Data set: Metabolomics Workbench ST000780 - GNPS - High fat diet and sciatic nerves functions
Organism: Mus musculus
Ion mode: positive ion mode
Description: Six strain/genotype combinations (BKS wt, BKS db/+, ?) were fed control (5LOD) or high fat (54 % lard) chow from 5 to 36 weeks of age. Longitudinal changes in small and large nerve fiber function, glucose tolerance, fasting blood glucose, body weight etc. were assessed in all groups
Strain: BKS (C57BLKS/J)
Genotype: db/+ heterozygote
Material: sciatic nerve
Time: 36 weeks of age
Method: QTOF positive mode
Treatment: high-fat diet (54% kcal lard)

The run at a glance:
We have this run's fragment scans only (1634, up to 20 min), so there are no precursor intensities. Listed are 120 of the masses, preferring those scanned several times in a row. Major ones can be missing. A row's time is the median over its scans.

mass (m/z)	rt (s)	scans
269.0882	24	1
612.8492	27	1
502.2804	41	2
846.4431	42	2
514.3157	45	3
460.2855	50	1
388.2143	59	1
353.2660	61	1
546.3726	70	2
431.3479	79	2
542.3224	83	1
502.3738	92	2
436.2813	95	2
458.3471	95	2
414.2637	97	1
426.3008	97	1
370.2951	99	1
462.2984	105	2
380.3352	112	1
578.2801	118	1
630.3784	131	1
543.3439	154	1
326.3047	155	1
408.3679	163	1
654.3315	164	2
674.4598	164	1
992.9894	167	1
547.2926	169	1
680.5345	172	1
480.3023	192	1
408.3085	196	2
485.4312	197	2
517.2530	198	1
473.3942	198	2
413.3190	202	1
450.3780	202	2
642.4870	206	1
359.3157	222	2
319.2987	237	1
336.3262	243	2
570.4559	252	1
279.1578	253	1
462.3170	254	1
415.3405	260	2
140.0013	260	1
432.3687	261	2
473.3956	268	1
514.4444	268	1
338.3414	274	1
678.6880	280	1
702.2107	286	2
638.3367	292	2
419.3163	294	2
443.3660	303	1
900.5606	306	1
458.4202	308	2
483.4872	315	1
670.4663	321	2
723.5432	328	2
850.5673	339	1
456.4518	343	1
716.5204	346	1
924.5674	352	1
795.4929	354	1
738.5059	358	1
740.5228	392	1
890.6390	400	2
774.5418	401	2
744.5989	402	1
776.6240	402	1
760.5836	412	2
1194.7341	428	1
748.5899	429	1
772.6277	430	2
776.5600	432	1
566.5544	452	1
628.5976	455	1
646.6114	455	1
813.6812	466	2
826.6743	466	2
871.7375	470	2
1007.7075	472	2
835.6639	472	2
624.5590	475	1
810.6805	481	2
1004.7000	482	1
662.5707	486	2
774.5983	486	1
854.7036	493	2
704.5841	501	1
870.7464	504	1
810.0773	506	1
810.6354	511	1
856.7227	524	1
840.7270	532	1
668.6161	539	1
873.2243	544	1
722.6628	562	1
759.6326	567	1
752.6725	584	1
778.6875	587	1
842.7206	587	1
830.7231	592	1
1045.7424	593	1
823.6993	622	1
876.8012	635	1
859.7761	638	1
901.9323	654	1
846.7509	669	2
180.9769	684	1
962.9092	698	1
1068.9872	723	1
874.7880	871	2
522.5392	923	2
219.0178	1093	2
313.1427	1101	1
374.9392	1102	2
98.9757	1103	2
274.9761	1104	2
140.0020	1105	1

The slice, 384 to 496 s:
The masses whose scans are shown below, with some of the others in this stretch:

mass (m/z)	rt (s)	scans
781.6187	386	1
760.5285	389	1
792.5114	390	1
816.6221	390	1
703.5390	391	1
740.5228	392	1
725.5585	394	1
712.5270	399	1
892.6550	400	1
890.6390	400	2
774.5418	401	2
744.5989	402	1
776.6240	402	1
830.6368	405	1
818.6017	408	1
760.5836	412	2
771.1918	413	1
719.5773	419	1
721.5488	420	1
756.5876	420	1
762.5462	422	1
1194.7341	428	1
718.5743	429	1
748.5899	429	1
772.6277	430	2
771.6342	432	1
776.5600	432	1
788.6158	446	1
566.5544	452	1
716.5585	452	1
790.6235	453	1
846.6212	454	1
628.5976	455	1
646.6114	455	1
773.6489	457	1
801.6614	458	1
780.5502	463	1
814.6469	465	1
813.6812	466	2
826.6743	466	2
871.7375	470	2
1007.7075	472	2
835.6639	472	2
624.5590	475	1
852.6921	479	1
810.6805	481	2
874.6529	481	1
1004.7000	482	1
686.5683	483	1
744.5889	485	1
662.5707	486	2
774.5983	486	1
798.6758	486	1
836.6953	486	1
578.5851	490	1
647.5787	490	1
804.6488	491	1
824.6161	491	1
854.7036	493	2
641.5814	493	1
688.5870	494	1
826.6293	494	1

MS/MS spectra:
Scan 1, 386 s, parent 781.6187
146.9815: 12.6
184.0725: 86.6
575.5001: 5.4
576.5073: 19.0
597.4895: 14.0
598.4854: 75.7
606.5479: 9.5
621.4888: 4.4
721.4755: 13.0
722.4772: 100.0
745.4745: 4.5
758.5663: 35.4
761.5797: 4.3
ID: Ion formula C45H86N2O6P+; adduct and structure open.

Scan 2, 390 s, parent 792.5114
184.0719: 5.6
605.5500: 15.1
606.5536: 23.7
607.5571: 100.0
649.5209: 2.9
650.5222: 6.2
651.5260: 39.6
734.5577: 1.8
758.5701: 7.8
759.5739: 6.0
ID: Tentative composition C42H76NNaO9P+. Another ion of the same compound would help confirm this.

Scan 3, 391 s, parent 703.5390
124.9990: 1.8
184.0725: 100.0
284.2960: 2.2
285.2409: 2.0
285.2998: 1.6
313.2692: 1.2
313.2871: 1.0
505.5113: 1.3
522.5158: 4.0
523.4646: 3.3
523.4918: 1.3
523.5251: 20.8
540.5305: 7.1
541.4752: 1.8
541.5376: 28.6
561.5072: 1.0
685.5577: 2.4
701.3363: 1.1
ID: Tentative composition C38H76N2O7P+. Another ion of the same compound would help confirm this.

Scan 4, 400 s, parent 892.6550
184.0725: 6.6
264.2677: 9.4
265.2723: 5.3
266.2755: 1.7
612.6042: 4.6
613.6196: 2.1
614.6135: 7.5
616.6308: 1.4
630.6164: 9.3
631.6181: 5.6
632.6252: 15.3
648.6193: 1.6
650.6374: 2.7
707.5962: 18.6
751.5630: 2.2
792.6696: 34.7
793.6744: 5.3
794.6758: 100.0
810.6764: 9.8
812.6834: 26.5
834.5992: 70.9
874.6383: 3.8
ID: Probably SHexCer 42:1;O2, C48H93NO11S, as [M+H]+.
Assigned peaks:
  794.6758 = C44H92NO10+ (loss of C4H2OS)
  707.5962 = C47H79O4+
  632.6252 = C46H80+•
  631.6181 = C46H79+
  630.6164 = C42H80NO2+
  264.2677 = C18H34N+

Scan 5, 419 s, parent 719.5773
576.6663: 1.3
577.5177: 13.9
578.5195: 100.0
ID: Tentative composition C40H81NO7P+. What was isolated is the M+1 isotope of that ion.

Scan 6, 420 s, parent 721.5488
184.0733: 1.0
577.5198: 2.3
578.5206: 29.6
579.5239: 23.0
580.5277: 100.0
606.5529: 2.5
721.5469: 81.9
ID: Ranked ion formulas (unconfirmed): C38H78N2O8P+ 0.37.

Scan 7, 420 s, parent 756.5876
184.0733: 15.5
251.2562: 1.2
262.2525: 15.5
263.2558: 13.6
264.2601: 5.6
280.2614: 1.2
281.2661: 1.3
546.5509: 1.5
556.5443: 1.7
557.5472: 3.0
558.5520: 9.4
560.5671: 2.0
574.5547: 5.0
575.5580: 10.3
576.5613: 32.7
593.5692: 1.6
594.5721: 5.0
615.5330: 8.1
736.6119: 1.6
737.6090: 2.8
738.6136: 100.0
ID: Tentative composition C43H83NO7P+.

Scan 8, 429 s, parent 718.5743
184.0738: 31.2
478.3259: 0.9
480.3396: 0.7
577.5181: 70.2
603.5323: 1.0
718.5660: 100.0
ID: Ranked ion formulas (unconfirmed): C40H81NO7P+ 0.72. Top candidate: [M+H]+ of C40H80NO7P. Under C40H81NO7P+: assigned ions: 577.5181 C37H69O4+, 184.0738 C5H15NO4P+. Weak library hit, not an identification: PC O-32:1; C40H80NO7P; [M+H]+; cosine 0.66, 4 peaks.

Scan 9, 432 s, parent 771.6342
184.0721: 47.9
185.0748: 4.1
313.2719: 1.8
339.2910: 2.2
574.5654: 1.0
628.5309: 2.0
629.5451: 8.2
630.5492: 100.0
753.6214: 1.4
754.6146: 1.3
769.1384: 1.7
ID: A weak lead: SM 39:2;O2, C44H87N2O6P, [M+H]+.

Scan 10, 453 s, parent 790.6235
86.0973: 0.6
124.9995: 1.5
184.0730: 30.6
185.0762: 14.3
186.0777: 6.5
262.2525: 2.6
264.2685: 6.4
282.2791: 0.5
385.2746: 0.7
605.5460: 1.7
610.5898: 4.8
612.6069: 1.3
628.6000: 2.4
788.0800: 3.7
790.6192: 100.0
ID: A weak lead: PC 36:1, C44H86NO8P, [M+H]+. What was isolated is the M+2 isotope of that ion.

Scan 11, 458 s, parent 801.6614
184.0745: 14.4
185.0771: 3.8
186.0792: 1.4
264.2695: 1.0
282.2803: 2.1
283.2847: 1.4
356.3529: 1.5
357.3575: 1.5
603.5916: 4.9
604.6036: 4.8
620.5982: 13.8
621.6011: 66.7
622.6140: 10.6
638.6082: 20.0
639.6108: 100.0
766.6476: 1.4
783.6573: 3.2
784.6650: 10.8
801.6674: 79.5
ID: A weak lead: HexCer 40:1;O3, C46H89NO9, [M+H]+. What was isolated is the M+1 isotope of that ion.

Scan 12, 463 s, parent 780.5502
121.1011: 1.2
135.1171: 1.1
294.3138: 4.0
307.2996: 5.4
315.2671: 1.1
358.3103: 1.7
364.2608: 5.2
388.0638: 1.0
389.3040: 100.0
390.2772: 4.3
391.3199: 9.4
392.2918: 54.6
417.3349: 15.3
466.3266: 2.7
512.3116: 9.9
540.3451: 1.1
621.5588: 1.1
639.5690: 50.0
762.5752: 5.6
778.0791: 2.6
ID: C44H79NO8P+; most likely C44H78NO8P as [M+H]+. No structure assigned.
Assigned peaks:
  639.5690 = C43H75O3+
  512.3116 = C27H47NO6P+
  417.3349 = C27H45O3+
  392.2918 = C20H43NO4P+
  391.3199 = C25H43O3+
  390.2772 = C20H41NO4P+
  389.3040 = C25H41O3+
  364.2608 = C18H39NO4P+
  307.2996 = C21H39O+

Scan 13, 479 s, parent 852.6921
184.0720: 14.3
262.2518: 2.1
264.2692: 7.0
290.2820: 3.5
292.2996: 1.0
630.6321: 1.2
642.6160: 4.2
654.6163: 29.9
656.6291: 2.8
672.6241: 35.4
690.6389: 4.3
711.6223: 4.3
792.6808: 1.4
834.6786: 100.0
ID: C50H94NO9+; most likely C50H93NO9 as [M+H]+. No structure assigned. Class: Sphingolipids.
Assigned peaks:
  834.6786 = C50H92NO8+ (loss of H2O)
  690.6389 = C44H84NO4+
  264.2692 = C18H34N+

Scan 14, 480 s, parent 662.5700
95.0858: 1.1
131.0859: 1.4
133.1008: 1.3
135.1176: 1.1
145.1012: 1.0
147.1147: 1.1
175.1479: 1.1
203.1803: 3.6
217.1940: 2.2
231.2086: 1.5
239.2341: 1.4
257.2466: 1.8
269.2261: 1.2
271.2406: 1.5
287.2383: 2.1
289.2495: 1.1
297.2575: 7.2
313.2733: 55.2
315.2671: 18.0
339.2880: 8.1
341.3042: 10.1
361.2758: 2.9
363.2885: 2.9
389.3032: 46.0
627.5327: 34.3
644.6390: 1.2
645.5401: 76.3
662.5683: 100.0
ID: The fragments point to diacylglycerol: DG 16:0_22:4, C41H72O5, [M+NH4]+.
Assigned peaks:
  662.5683 = C41H76NO5+ precursor
  627.5327 = C41H71O4+ (loss of H2O + NH3)
  341.3042 = C21H41O3+
  339.2880 = C21H39O3+
  315.2671 = C22H35O+
  313.2733 = C19H37O3+
  297.2575 = C22H33+
  203.1803 = C15H23+

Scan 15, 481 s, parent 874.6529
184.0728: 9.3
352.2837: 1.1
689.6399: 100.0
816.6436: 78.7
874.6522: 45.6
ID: Ion formula C48H93NO10P+; adduct and structure open. Class: Glycerophospholipids.
Assigned peaks:
  874.6522 = C48H93NO10P+ precursor
  184.0728 = C5H15NO4P+

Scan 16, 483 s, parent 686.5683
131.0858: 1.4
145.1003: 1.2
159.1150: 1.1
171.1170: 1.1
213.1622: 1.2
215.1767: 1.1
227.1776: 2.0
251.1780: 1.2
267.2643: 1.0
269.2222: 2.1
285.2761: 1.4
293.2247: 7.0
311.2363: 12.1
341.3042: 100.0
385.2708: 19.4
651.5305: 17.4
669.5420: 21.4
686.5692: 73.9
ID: C41H77NNaO5+ fits the precursor's mass; [M+Na]+ of C41H77NO5. Structure not assigned.
Assigned peaks:
  686.5692 = C41H77NNaO5+ precursor
  669.5420 = C41H74NaO5+ (loss of NH3)
  385.2708 = C23H38NaO3+
  341.3042 = C21H41O3+

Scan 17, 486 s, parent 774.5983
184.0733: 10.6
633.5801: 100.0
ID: Ion formula C43H85NO8P+; adduct and structure open. Class: Glycerophospholipids.
Assigned peaks:
  633.5801 = C41H77O4+
  184.0733 = C5H15NO4P+

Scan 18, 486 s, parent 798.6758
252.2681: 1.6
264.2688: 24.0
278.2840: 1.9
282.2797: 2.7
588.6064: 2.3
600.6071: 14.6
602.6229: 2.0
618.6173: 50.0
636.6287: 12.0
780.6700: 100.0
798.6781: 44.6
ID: Ion formula C47H92NO8+; adduct and structure open. Class: Sphingolipids.
Assigned peaks:
  798.6781 = C47H92NO8+ precursor
  780.6700 = C47H90NO7+ (loss of H2O)
  636.6287 = C41H82NO3+
  618.6173 = C41H80NO2+
  600.6071 = C41H78NO+
  264.2688 = C18H34N+

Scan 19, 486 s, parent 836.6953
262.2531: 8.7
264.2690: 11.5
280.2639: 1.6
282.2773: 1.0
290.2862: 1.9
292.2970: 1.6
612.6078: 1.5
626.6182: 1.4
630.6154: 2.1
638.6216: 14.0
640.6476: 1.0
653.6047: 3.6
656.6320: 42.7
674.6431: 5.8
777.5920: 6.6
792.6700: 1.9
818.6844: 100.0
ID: C50H94NO8+; most likely C50H93NO8 as [M+H]+. No structure assigned.
Assigned peaks:
  818.6844 = C50H92NO7+ (loss of H2O)
  674.6431 = C44H84NO3+
  264.2690 = C18H34N+
  262.2531 = C18H32N+

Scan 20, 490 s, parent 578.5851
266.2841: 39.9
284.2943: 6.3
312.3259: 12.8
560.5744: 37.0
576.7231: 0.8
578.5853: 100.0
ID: Ion formula C38H76NO2+; adduct and structure open.
Assigned peaks:
  578.5853 = C38H76NO2+ precursor
  560.5744 = C38H74NO+ (loss of H2O)
  312.3259 = C20H42NO+
  284.2943 = C18H38NO+
  266.2841 = C18H36N+

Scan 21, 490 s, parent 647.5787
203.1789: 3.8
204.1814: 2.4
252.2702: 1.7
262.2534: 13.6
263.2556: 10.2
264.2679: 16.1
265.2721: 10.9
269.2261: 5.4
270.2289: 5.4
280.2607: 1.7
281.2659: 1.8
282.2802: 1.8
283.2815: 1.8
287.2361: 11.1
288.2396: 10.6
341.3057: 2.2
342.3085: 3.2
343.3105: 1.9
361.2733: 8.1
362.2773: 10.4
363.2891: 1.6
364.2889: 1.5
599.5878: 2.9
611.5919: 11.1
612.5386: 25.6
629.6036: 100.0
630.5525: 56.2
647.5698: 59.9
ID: Tentative composition C41H76NO4+. What was isolated is the M+1 isotope of that ion.

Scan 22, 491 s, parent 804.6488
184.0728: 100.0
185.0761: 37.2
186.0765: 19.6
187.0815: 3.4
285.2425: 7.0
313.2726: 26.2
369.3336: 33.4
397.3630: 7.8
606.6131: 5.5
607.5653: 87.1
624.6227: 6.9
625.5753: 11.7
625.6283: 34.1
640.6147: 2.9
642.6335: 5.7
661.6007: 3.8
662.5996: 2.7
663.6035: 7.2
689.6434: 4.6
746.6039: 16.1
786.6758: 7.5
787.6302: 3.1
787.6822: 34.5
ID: phosphatidylcholine; PC 37:0; C45H90NO8P; [M+H]+. Sum composition; the individual chains are not resolved.
Assigned peaks:
  746.6039 = C42H85NO7P+ (loss of C3H6O)
  663.6035 = C39H84O5P+
  625.6283 = C44H81O+
  625.5753 = C39H77O5+
  607.5653 = C39H75O4+
  313.2726 = C19H37O3+
  285.2425 = C17H33O3+
  184.0728 = C5H15NO4P+

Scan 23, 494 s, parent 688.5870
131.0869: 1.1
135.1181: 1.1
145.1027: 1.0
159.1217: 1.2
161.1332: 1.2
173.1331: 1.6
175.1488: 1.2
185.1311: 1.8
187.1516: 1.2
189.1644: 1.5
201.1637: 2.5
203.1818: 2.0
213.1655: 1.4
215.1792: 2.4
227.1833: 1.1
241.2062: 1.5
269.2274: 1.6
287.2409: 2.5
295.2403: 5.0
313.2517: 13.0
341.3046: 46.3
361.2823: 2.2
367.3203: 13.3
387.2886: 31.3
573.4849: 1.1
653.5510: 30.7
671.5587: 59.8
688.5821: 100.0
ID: Level 3: DG 18:0_22:5 | C43H74O5 | [M+NH4]+. Double-bond positions are not determined.
Assigned peaks:
  688.5821 = C43H78NO5+ precursor
  671.5587 = C43H75O5+ (loss of NH3)
  653.5510 = C43H73O4+ (loss of H2O + NH3)
  387.2886 = C25H39O3+
  367.3203 = C23H43O3+
  341.3046 = C21H41O3+
  313.2517 = C22H33O+
  215.1792 = C16H23+
  201.1637 = C15H21+

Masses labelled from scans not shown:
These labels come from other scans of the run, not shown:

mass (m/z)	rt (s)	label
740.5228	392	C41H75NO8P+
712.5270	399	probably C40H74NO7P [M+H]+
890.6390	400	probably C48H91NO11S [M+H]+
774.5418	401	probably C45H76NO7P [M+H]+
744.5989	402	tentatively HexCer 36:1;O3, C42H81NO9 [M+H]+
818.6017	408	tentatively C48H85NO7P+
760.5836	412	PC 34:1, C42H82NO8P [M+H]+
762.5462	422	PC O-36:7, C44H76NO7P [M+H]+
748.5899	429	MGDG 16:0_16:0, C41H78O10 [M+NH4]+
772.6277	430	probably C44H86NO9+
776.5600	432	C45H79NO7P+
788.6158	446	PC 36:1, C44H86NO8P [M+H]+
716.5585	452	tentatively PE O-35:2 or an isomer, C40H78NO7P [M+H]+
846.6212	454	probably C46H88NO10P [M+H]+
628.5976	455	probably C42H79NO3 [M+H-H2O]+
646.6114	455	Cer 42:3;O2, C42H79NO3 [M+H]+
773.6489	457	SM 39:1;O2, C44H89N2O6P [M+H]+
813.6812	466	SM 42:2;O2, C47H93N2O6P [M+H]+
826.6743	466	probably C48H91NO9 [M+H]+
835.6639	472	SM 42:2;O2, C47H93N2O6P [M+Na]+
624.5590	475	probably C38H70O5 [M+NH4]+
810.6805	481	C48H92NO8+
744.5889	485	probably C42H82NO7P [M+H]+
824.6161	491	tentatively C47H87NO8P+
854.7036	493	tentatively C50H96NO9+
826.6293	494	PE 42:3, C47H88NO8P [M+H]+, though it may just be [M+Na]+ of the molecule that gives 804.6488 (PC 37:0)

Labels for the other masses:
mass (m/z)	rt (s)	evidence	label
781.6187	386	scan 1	probably C45H86N2O6P+
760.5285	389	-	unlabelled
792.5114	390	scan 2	tentatively C42H76NNaO9P+
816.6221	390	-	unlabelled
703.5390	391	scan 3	tentatively C38H76N2O7P+
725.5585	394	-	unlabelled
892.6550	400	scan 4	likely SHexCer 42:1;O2, C48H93NO11S [M+H]+
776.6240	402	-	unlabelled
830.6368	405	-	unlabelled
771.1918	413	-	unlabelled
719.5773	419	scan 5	perhaps an isotope peak of C40H81NO7P+
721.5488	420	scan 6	unlabelled
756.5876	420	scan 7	tentatively C43H83NO7P+
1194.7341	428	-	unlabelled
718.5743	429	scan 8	unlabelled
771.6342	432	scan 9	tentatively SM 39:2;O2, C44H87N2O6P [M+H]+
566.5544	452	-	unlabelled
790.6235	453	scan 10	perhaps an isotope peak of C44H87NO8P+
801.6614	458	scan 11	perhaps an isotope peak of C46H90NO9+
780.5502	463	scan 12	probably C44H78NO8P [M+H]+
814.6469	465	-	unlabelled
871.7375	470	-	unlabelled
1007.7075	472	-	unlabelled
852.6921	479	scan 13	probably C50H93NO9 [M+H]+
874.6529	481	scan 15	C48H93NO10P+
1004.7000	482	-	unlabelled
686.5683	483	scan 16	probably C41H77NO5 [M+Na]+
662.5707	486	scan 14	DG 16:0_22:4, C41H72O5 [M+NH4]+
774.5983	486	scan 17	C43H85NO8P+
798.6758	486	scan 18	C47H92NO8+
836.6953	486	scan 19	probably C50H93NO8 [M+H]+
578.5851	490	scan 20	C38H76NO2+
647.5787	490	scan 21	perhaps an isotope peak of C41H76NO4+
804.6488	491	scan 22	PC 37:0, C45H90NO8P [M+H]+
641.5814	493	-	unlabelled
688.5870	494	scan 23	DG 18:0_22:5, C43H74O5 [M+NH4]+